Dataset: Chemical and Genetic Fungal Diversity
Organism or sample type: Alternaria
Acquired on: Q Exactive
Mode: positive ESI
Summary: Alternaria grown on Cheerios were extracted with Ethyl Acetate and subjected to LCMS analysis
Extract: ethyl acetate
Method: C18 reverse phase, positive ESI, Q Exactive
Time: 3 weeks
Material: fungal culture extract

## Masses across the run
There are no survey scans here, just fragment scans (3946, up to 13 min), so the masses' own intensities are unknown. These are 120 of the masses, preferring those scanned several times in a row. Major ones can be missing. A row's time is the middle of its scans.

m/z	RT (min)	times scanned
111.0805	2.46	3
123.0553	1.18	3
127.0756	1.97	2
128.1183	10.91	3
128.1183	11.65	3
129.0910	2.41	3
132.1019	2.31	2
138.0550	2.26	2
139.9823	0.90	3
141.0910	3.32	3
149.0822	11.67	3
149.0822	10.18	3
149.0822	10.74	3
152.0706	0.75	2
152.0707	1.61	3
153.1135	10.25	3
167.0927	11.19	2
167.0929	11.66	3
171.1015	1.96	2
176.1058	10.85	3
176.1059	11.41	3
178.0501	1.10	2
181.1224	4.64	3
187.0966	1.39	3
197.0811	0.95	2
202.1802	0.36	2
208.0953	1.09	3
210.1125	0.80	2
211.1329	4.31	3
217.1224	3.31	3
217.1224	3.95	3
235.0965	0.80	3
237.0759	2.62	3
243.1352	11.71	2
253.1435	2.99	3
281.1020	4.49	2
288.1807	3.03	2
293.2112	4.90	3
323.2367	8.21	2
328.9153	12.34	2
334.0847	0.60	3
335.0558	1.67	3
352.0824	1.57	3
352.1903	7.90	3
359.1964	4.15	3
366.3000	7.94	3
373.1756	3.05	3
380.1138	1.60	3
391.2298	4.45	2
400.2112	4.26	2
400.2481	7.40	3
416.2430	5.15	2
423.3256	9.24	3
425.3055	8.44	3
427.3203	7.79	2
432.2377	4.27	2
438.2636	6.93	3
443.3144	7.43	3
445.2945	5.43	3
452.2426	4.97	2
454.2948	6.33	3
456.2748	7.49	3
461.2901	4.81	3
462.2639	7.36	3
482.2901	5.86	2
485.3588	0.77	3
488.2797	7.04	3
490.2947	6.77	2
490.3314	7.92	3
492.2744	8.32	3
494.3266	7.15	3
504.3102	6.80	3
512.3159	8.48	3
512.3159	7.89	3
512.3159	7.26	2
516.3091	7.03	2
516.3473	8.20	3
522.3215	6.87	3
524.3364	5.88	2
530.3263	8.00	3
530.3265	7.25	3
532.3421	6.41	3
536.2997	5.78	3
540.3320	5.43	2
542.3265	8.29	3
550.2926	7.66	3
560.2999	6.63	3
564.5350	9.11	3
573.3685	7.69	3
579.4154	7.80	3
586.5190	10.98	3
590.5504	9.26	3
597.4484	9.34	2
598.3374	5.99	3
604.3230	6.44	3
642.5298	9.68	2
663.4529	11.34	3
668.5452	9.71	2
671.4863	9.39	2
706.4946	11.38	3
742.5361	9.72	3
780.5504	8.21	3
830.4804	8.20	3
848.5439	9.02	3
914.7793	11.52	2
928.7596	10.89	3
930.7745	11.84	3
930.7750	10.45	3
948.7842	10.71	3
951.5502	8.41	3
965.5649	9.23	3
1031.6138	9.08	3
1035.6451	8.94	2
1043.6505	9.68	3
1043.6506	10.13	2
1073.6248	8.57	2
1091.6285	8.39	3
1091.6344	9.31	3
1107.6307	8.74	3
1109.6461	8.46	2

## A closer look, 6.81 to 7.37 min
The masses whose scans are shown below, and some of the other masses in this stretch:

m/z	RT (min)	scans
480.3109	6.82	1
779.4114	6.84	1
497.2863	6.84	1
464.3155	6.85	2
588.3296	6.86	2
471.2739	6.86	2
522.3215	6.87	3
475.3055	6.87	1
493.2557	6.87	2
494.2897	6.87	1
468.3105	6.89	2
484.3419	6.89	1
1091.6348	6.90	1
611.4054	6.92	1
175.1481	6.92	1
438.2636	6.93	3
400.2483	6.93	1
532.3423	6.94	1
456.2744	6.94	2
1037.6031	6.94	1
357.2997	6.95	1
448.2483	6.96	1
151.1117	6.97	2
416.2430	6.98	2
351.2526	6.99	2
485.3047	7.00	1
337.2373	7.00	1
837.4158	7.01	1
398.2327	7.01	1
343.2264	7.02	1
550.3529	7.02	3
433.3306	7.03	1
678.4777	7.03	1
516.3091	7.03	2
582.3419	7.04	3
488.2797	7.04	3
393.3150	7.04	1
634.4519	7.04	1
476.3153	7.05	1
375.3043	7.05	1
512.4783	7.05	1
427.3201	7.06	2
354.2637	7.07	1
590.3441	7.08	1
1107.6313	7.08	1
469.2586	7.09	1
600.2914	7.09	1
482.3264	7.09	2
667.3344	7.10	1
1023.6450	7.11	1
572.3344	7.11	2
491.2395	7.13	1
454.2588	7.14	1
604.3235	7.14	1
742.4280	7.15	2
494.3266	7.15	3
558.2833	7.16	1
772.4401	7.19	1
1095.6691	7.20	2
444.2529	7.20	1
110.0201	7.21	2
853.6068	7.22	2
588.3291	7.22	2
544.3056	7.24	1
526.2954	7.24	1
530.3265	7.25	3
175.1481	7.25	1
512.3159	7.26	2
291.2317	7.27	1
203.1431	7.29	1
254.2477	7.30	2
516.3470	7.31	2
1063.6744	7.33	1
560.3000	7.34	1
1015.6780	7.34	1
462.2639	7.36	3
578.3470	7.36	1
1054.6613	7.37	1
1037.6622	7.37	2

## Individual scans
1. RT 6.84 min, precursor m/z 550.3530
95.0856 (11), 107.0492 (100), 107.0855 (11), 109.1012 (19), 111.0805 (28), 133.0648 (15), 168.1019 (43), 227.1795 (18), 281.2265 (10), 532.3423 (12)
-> Precursor ion composition C34H48NO5+; no structure assigned.
Peaks: 532.3423 C34H46NO4+; 281.2265 C21H29+; 227.1795 C17H23+; 168.1019 C9H14NO2+; 133.0648 C9H9O+; 111.0805 C7H11O+; 109.1012 C8H13+; 107.0855 C8H11+; 107.0492 C7H7O+; 95.0856 C7H11+

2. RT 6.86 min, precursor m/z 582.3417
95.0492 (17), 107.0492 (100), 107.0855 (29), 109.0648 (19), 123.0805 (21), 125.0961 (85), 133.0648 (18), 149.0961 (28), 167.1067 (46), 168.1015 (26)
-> Candidate ion formulas, none certain: C34H48NO7+, score 0.64. If C34H48NO7+: fragment formulas: 168.1015 C9H14NO2+, 167.1067 C10H15O2+, 149.0961 C10H13O+, 133.0648 C9H9O+, 125.0961 C8H13O+, 123.0805 C8H11O+, 109.0648 C7H9O+, 107.0855 C8H11+, 107.0492 C7H7O+, 95.0492 C6H7O+. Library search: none.

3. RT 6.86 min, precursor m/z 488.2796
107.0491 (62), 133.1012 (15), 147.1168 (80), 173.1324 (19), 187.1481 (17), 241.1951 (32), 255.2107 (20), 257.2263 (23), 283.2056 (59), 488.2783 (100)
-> Ion formula C31H38NO4+; adduct and structure open. (p = 0.96).
Peaks: 488.2783 C31H38NO4+ precursor; 283.2056 C20H27O+; 257.2263 C19H29+; 255.2107 C19H27+; 241.1951 C18H25+; 187.1481 C14H19+; 173.1324 C13H17+; 107.0491 C7H7O+

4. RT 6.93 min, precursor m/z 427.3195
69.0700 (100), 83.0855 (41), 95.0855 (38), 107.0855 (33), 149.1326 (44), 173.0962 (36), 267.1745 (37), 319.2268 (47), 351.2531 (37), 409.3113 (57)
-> Best ion formula, uncertain: C28H43O3+. This scan alone may not settle the call. (p = 0.80).
Peaks: 409.3113 C28H41O2+; 319.2268 C20H31O3+; 267.1745 C19H23O+; 173.0962 C12H13O+; 149.1326 C11H17+; 107.0855 C8H11+; 95.0855 C7H11+; 83.0855 C6H11+; 69.0700 C5H9+

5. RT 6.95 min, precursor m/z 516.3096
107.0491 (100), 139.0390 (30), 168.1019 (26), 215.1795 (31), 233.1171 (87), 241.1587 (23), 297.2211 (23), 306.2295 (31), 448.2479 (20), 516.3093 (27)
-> Best ion formula, uncertain: C31H43NNaO4+. This ion alone may not settle the call. (p = 0.64).
Peaks: 516.3093 C31H43NNaO4+ precursor; 297.2211 C21H29O+; 241.1587 C17H21O+; 233.1171 C14H17O3+; 215.1795 C16H23+; 168.1019 C9H14NO2+; 139.0390 C7H7O3+; 107.0491 C7H7O+

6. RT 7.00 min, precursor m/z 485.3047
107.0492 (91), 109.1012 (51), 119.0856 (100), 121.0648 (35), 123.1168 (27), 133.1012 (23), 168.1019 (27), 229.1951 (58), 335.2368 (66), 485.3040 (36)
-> Candidate ion formulas, none certain: C33H41O3+, score 0.57; C25H45N2O5S+, score 0.43. If right, neutral C33H40O3, [M+H]+. If C33H41O3+: fragments: 335.2368 C24H31O+, 229.1951 C17H25+, 123.1168 C9H15+, 121.0648 C8H9O+, 119.0856 C9H11+, 109.1012 C8H13+, 107.0492 C7H7O+. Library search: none.

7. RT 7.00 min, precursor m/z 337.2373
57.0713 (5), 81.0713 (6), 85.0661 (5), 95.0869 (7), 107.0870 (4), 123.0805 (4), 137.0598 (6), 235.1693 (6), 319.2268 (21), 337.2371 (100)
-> Ion formula C20H33O4+; adduct and structure open. This scan alone may not settle the call.

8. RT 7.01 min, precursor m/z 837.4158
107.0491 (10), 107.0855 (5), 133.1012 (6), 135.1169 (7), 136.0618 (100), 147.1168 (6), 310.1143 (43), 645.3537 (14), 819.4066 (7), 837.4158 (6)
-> Low-mass fragments fit 136.0618 C5H6N5+, 107.0855 C8H11+, 107.0491 C7H7O+. Possible markers: 136.0618 (protonated adenine). No confident formula. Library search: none.

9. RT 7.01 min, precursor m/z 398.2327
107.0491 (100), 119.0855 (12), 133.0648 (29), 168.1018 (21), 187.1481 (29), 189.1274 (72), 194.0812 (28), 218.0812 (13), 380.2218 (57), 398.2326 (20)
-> Ion formula C24H32NO4+; adduct and structure open. (p = 1.00).
Peaks: 398.2326 C24H32NO4+ precursor; 380.2218 C24H30NO3+; 218.0812 C12H12NO3+; 194.0812 C10H12NO3+; 189.1274 C13H17O+; 187.1481 C14H19+; 168.1018 C9H14NO2+; 133.0648 C9H9O+; 119.0855 C9H11+; 107.0491 C7H7O+

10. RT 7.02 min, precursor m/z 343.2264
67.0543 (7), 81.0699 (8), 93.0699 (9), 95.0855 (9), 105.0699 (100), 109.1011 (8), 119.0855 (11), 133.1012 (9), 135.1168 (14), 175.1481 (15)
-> Ion formula C22H31O3+; adduct and structure open. (p = 1.00).
Peaks: 175.1481 C13H19+; 119.0855 C9H11+; 109.1011 C8H13+; 105.0699 C8H9+; 95.0855 C7H11+; 93.0699 C7H9+; 81.0699 C6H9+; 67.0543 C5H7+

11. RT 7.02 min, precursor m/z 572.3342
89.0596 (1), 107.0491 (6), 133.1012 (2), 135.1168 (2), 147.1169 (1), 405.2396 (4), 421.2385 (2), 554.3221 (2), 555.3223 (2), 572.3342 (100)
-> Best ion formula, uncertain: C29H51NO8P+. (p = 0.57).
Peaks: 572.3342 C29H51NO8P+ precursor; 421.2385 C27H33O4+; 405.2396 C20H38O6P+; 107.0491 C7H7O+
Structure candidates for C29H50NO8P [M+H]+, most likely first: CC(CCNC(=O)CCC(CP(=O)(O)O)C(=O)O)C1CCC2C3CCC4CC(O)CCC4(C)C3CC(O)C12C (0.14); CC(CCNC(=O)CCC(CP(=O)(O)O)C(=O)O)C1CCC2C3C(O)CC4CC(O)CCC4(C)C3CCC12C (0.03); not listed (0.83)

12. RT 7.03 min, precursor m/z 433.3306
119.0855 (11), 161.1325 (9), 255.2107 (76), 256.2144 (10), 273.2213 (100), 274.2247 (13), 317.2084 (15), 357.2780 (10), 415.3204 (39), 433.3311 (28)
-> Likely formula C27H44O4 ([M+H]+, ion C27H45O4+). (p = 0.95).
Peaks: 433.3311 C27H45O4+ precursor; 415.3204 C27H43O3+; 357.2780 C24H37O2+; 273.2213 C19H29O+; 255.2107 C19H27+; 161.1325 C12H17+; 119.0855 C9H11+

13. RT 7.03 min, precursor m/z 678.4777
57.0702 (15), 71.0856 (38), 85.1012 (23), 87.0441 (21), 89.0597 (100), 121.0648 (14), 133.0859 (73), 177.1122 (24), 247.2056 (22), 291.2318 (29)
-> Ion formula C35H68NO11+; adduct and structure open. (p = 0.99).
Peaks: 291.2318 C19H31O2+; 247.2056 C17H27O+; 177.1122 C8H17O4+; 121.0648 C8H9O+; 89.0597 C4H9O2+; 87.0441 C4H7O2+; 85.1012 C6H13+; 71.0856 C5H11+; 57.0702 C4H9+

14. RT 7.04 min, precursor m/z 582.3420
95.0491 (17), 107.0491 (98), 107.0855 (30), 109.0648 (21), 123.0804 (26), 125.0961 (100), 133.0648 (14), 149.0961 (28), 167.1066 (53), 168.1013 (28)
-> Candidate ion formulas, none certain: C34H48NO7+, score 0.83. If C34H48NO7+: fragments: 168.1013 C9H14NO2+, 167.1066 C10H15O2+, 149.0961 C10H13O+, 133.0648 C9H9O+, 125.0961 C8H13O+, 123.0804 C8H11O+, 109.0648 C7H9O+, 107.0855 C8H11+, 107.0491 C7H7O+, 95.0491 C6H7O+. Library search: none.

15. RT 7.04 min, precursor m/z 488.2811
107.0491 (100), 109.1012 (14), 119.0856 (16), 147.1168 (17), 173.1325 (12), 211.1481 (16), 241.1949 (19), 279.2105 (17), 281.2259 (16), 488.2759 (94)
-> Low-mass fragments fit 173.1325 C13H17+, 119.0856 C9H11+, 109.1012 C8H13+, 107.0491 C7H7O+. Candidate ion formulas, none certain: C31H38NO4+, score 0.12. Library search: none.

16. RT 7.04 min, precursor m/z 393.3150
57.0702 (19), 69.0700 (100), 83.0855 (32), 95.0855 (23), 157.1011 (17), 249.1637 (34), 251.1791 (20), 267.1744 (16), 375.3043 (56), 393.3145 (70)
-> Ion formula C28H41O+; adduct and structure open. (p = 0.97).
Peaks: 393.3145 C28H41O+ precursor; 375.3043 C28H39+; 267.1744 C19H23O+; 251.1791 C19H23+; 249.1637 C19H21+; 157.1011 C12H13+; 95.0855 C7H11+; 83.0855 C6H11+; 69.0700 C5H9+; 57.0702 C4H9+

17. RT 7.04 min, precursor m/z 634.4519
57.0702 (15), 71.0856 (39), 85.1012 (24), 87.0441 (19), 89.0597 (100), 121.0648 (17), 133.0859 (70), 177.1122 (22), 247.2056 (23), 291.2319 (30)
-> Ion formula C33H64NO10+; adduct and structure open. (p = 1.00).
Peaks: 291.2319 C19H31O2+; 247.2056 C17H27O+; 177.1122 C8H17O4+; 121.0648 C8H9O+; 89.0597 C4H9O2+; 87.0441 C4H7O2+; 85.1012 C6H13+; 71.0856 C5H11+; 57.0702 C4H9+

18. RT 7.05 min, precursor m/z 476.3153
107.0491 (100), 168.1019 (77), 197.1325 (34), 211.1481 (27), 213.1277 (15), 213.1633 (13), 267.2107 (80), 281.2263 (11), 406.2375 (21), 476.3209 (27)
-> Best ion formula, uncertain: C31H42NO3+. This ion alone may not settle the call. (p = 0.74).
Peaks: 476.3209 C31H42NO3+ precursor; 406.2375 C26H32NO3+; 281.2263 C21H29+; 267.2107 C20H27+; 213.1633 C16H21+; 213.1277 C15H17O+; 211.1481 C16H19+; 197.1325 C15H17+; 168.1019 C9H14NO2+; 107.0491 C7H7O+

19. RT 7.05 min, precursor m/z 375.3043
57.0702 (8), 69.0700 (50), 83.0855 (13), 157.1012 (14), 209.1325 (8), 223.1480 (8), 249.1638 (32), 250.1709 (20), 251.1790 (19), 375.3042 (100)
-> Ion formula C28H39+; adduct and structure open. (p = 1.00).
Peaks: 375.3042 C28H39+ precursor; 251.1790 C19H23+; 250.1709 C19H22+•; 249.1638 C19H21+; 223.1480 C17H19+; 209.1325 C16H17+; 157.1012 C12H13+; 83.0855 C6H11+; 69.0700 C5H9+; 57.0702 C4H9+

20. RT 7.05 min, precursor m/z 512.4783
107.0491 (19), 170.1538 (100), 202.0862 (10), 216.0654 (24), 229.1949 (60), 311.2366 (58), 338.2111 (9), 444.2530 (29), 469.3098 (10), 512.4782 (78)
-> Low-mass fragments fit 170.1538 C10H20NO+, 107.0491 C7H7O+. No confident formula. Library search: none.

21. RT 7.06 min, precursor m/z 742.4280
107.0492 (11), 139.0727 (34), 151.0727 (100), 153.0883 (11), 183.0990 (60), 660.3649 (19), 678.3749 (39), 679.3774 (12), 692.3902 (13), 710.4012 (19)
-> Mass differences fit CH4O to 710.4012. Low-mass fragments fit 107.0492 C7H7O+. Candidate ion formulas, none certain: C43H61NNaO8+, score 0.13. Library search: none.

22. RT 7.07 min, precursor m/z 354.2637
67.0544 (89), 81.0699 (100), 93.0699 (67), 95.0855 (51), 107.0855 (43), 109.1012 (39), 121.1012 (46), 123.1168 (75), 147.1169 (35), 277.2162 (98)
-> Ion formula C20H36NO4+; adduct and structure open. (p = 1.00).
Peaks: 277.2162 C18H29O2+; 123.1168 C9H15+; 109.1012 C8H13+; 107.0855 C8H11+; 95.0855 C7H11+; 93.0699 C7H9+; 81.0699 C6H9+; 67.0544 C5H7+

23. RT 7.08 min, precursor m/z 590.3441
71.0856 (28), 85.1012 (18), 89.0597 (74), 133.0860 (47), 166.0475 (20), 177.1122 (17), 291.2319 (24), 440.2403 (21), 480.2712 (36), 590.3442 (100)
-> Candidate ion formulas, none certain: C29H53NO9P+, score 0.73; C31H48N3O8+, score 0.18. If right, neutral C29H52NO9P, [M+H]+. If C29H53NO9P+: fragments: 480.2712 C22H43NO8P+, 440.2403 C19H39NO8P+, 291.2319 C19H31O2+, 177.1122 C8H17O4+, 89.0597 C4H9O2+, 85.1012 C6H13+, 71.0856 C5H11+. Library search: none.

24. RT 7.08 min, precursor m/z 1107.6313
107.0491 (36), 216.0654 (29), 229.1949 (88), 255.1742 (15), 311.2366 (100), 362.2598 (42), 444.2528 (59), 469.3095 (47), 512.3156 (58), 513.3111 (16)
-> Low-mass fragments fit 107.0491 C7H7O+. No confident formula. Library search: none.

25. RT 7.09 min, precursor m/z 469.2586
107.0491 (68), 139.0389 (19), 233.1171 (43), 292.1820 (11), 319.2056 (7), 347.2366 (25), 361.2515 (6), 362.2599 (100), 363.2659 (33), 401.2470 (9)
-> Best ion formula, uncertain: C28H37O6+. (p = 0.76).
Peaks: 362.2599 C26H34O+•; 361.2515 C26H33O+; 347.2366 C25H31O+; 319.2056 C23H27O+; 292.1820 C21H24O+•; 233.1171 C14H17O3+; 139.0389 C7H7O3+; 107.0491 C7H7O+

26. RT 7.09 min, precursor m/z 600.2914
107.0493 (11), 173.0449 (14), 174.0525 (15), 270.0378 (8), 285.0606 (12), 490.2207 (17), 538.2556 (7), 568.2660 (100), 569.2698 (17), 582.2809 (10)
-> Mass differences fit H2O to 582.2809, CH4O to 568.2660. Candidate ion formulas, none certain: C31H42N3O9+, score 0.51; C29H47NO10P+, score 0.48. If right, neutral C31H41N3O9, [M+H]+. If C31H42N3O9+: peaks explained: 582.2809 C31H40N3O8+, 568.2660 C30H38N3O8+, 538.2556 C29H36N3O7+, 285.0606 C12H13O8+, 173.0449 C7H9O5+, 107.0493 C7H7O+. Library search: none.

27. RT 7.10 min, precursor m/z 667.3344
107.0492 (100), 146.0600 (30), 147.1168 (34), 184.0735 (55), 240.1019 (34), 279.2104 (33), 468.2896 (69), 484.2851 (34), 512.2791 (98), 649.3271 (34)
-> Low-mass fragments fit 107.0492 C7H7O+. No confident formula. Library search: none.

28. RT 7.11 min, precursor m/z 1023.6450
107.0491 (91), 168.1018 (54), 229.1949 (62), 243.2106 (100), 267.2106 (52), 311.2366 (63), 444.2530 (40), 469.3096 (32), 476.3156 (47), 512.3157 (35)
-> Low-mass fragments fit 107.0491 C7H7O+. No confident formula. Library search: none.

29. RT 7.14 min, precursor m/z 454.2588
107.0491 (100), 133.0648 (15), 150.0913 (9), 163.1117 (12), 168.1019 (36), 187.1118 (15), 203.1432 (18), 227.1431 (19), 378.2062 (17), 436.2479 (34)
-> Ion formula C27H36NO5+; adduct and structure open. (p = 1.00).
Peaks: 436.2479 C27H34NO4+; 378.2062 C24H28NO3+; 227.1431 C16H19O+; 203.1432 C14H19O+; 187.1118 C13H15O+; 168.1019 C9H14NO2+; 163.1117 C11H15O+; 150.0913 C9H12NO+; 133.0648 C9H9O+; 107.0491 C7H7O+

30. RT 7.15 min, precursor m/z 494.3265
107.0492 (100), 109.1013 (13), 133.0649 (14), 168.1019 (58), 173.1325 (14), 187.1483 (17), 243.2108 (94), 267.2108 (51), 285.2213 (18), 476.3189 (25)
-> Best ion formula, uncertain: C31H44NO4+. (p = 0.79).
Peaks: 285.2213 C20H29O+; 267.2108 C20H27+; 243.2108 C18H27+; 187.1483 C14H19+; 173.1325 C13H17+; 168.1019 C9H14NO2+; 133.0649 C9H9O+; 109.1013 C8H13+; 107.0492 C7H7O+

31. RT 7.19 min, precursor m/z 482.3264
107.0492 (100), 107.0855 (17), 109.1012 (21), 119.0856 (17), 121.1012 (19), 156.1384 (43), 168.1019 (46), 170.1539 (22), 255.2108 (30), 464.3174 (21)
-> Likely formula C30H43NO4 ([M+H]+, ion C30H44NO4+). (p = 0.79).
Peaks: 464.3174 C30H42NO3+; 255.2108 C19H27+; 170.1539 C10H20NO+; 168.1019 C9H14NO2+; 156.1384 C9H18NO+; 119.0856 C9H11+; 109.1012 C8H13+; 107.0855 C8H11+; 107.0492 C7H7O+

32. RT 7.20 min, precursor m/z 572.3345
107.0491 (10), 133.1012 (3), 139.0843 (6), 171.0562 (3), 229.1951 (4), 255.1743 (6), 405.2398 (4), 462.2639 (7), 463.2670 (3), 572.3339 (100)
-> Low-mass fragments fit 107.0491 C7H7O+. No confident formula. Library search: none.

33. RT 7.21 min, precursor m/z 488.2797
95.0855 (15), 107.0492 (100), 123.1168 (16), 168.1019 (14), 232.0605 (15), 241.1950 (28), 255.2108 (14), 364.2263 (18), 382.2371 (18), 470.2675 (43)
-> Ion formula C31H38NO4+; adduct and structure open. (p = 1.00).
Peaks: 470.2675 C31H36NO3+; 382.2371 C24H32NO3+; 364.2263 C24H30NO2+; 255.2108 C19H27+; 241.1950 C18H25+; 232.0605 C12H10NO4+; 168.1019 C9H14NO2+; 123.1168 C9H15+; 107.0492 C7H7O+; 95.0855 C7H11+

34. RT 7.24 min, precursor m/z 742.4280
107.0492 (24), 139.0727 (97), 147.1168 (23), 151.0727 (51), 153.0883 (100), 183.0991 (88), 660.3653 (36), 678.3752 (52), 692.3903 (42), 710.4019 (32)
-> Mass differences fit CH4O to 710.4019. Low-mass fragments fit 107.0492 C7H7O+. Candidate ion formulas, none certain: C43H61NNaO8+, score 0.12. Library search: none.

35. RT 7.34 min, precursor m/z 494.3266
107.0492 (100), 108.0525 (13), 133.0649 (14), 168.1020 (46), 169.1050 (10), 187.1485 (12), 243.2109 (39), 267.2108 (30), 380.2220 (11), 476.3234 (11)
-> Likely formula C31H43NO4 ([M+H]+, ion C31H44NO4+). (p = 0.79).
Peaks: 380.2220 C24H30NO3+; 267.2108 C20H27+; 243.2109 C18H27+; 187.1485 C14H19+; 168.1020 C9H14NO2+; 133.0649 C9H9O+; 107.0492 C7H7O+

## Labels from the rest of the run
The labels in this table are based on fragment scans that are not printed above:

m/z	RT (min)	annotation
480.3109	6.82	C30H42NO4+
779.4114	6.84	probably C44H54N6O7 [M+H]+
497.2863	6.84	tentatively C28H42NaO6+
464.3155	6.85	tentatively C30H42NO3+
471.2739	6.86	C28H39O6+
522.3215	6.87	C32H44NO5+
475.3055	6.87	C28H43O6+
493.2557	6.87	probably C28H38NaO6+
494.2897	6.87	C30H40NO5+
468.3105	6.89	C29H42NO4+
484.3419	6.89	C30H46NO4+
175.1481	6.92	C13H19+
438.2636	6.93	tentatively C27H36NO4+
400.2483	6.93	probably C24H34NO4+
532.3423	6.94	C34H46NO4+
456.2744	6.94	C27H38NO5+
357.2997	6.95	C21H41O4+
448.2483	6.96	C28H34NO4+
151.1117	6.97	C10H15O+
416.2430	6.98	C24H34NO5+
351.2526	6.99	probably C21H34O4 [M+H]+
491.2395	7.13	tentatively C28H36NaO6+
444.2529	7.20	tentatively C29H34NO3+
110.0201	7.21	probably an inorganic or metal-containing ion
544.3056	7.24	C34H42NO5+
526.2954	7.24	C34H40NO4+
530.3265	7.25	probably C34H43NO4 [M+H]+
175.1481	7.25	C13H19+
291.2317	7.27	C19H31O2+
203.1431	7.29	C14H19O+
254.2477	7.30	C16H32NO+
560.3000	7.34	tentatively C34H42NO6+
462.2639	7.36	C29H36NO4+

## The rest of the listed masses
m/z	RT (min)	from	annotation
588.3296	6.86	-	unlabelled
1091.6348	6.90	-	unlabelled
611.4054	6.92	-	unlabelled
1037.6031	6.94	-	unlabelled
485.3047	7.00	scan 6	unlabelled
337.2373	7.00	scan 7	probably C20H33O4+
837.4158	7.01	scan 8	unlabelled
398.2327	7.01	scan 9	C24H32NO4+
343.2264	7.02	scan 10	C22H31O3+
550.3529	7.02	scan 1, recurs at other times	C34H48NO5+ (perhaps background, or a peak's tail)
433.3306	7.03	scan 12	probably C27H44O4 [M+H]+
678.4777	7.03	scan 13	C35H68NO11+
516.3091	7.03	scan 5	tentatively C31H43NNaO4+
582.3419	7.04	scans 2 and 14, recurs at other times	unlabelled (perhaps background, or a peak's tail)
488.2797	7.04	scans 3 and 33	C31H38NO4+
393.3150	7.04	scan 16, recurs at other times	C28H41O+ (perhaps background, or a peak's tail)
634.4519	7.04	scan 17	C33H64NO10+
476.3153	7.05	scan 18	tentatively C31H42NO3+
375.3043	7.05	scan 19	C28H39+
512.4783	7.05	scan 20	unlabelled
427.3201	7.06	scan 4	tentatively C28H43O3+
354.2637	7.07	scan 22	C20H36NO4+
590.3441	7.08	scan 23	unlabelled
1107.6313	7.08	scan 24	unlabelled
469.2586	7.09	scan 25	tentatively C28H37O6+
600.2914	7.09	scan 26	unlabelled
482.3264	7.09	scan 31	probably C30H43NO4 [M+H]+
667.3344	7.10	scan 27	unlabelled
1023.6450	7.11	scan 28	unlabelled
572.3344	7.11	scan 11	tentatively C29H51NO8P+
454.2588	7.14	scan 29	C27H36NO5+
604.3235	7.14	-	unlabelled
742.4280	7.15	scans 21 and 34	unlabelled
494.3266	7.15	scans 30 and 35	probably C31H43NO4 [M+H]+
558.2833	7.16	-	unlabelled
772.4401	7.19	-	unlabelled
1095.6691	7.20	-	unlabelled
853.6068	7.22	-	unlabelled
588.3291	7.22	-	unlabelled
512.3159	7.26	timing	probably [M+H-H2O]+ of the molecule that gives 530.3265 (C34H43NO4)
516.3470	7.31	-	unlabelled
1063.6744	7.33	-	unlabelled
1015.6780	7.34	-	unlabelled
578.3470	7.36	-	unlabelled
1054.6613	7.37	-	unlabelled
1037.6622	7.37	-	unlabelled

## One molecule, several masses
- At 7.25 min, 2 masses probably come from one molecule, C34H43NO4: 530.3265 [M+H]+ and 512.3159 [M+H-H2O]+.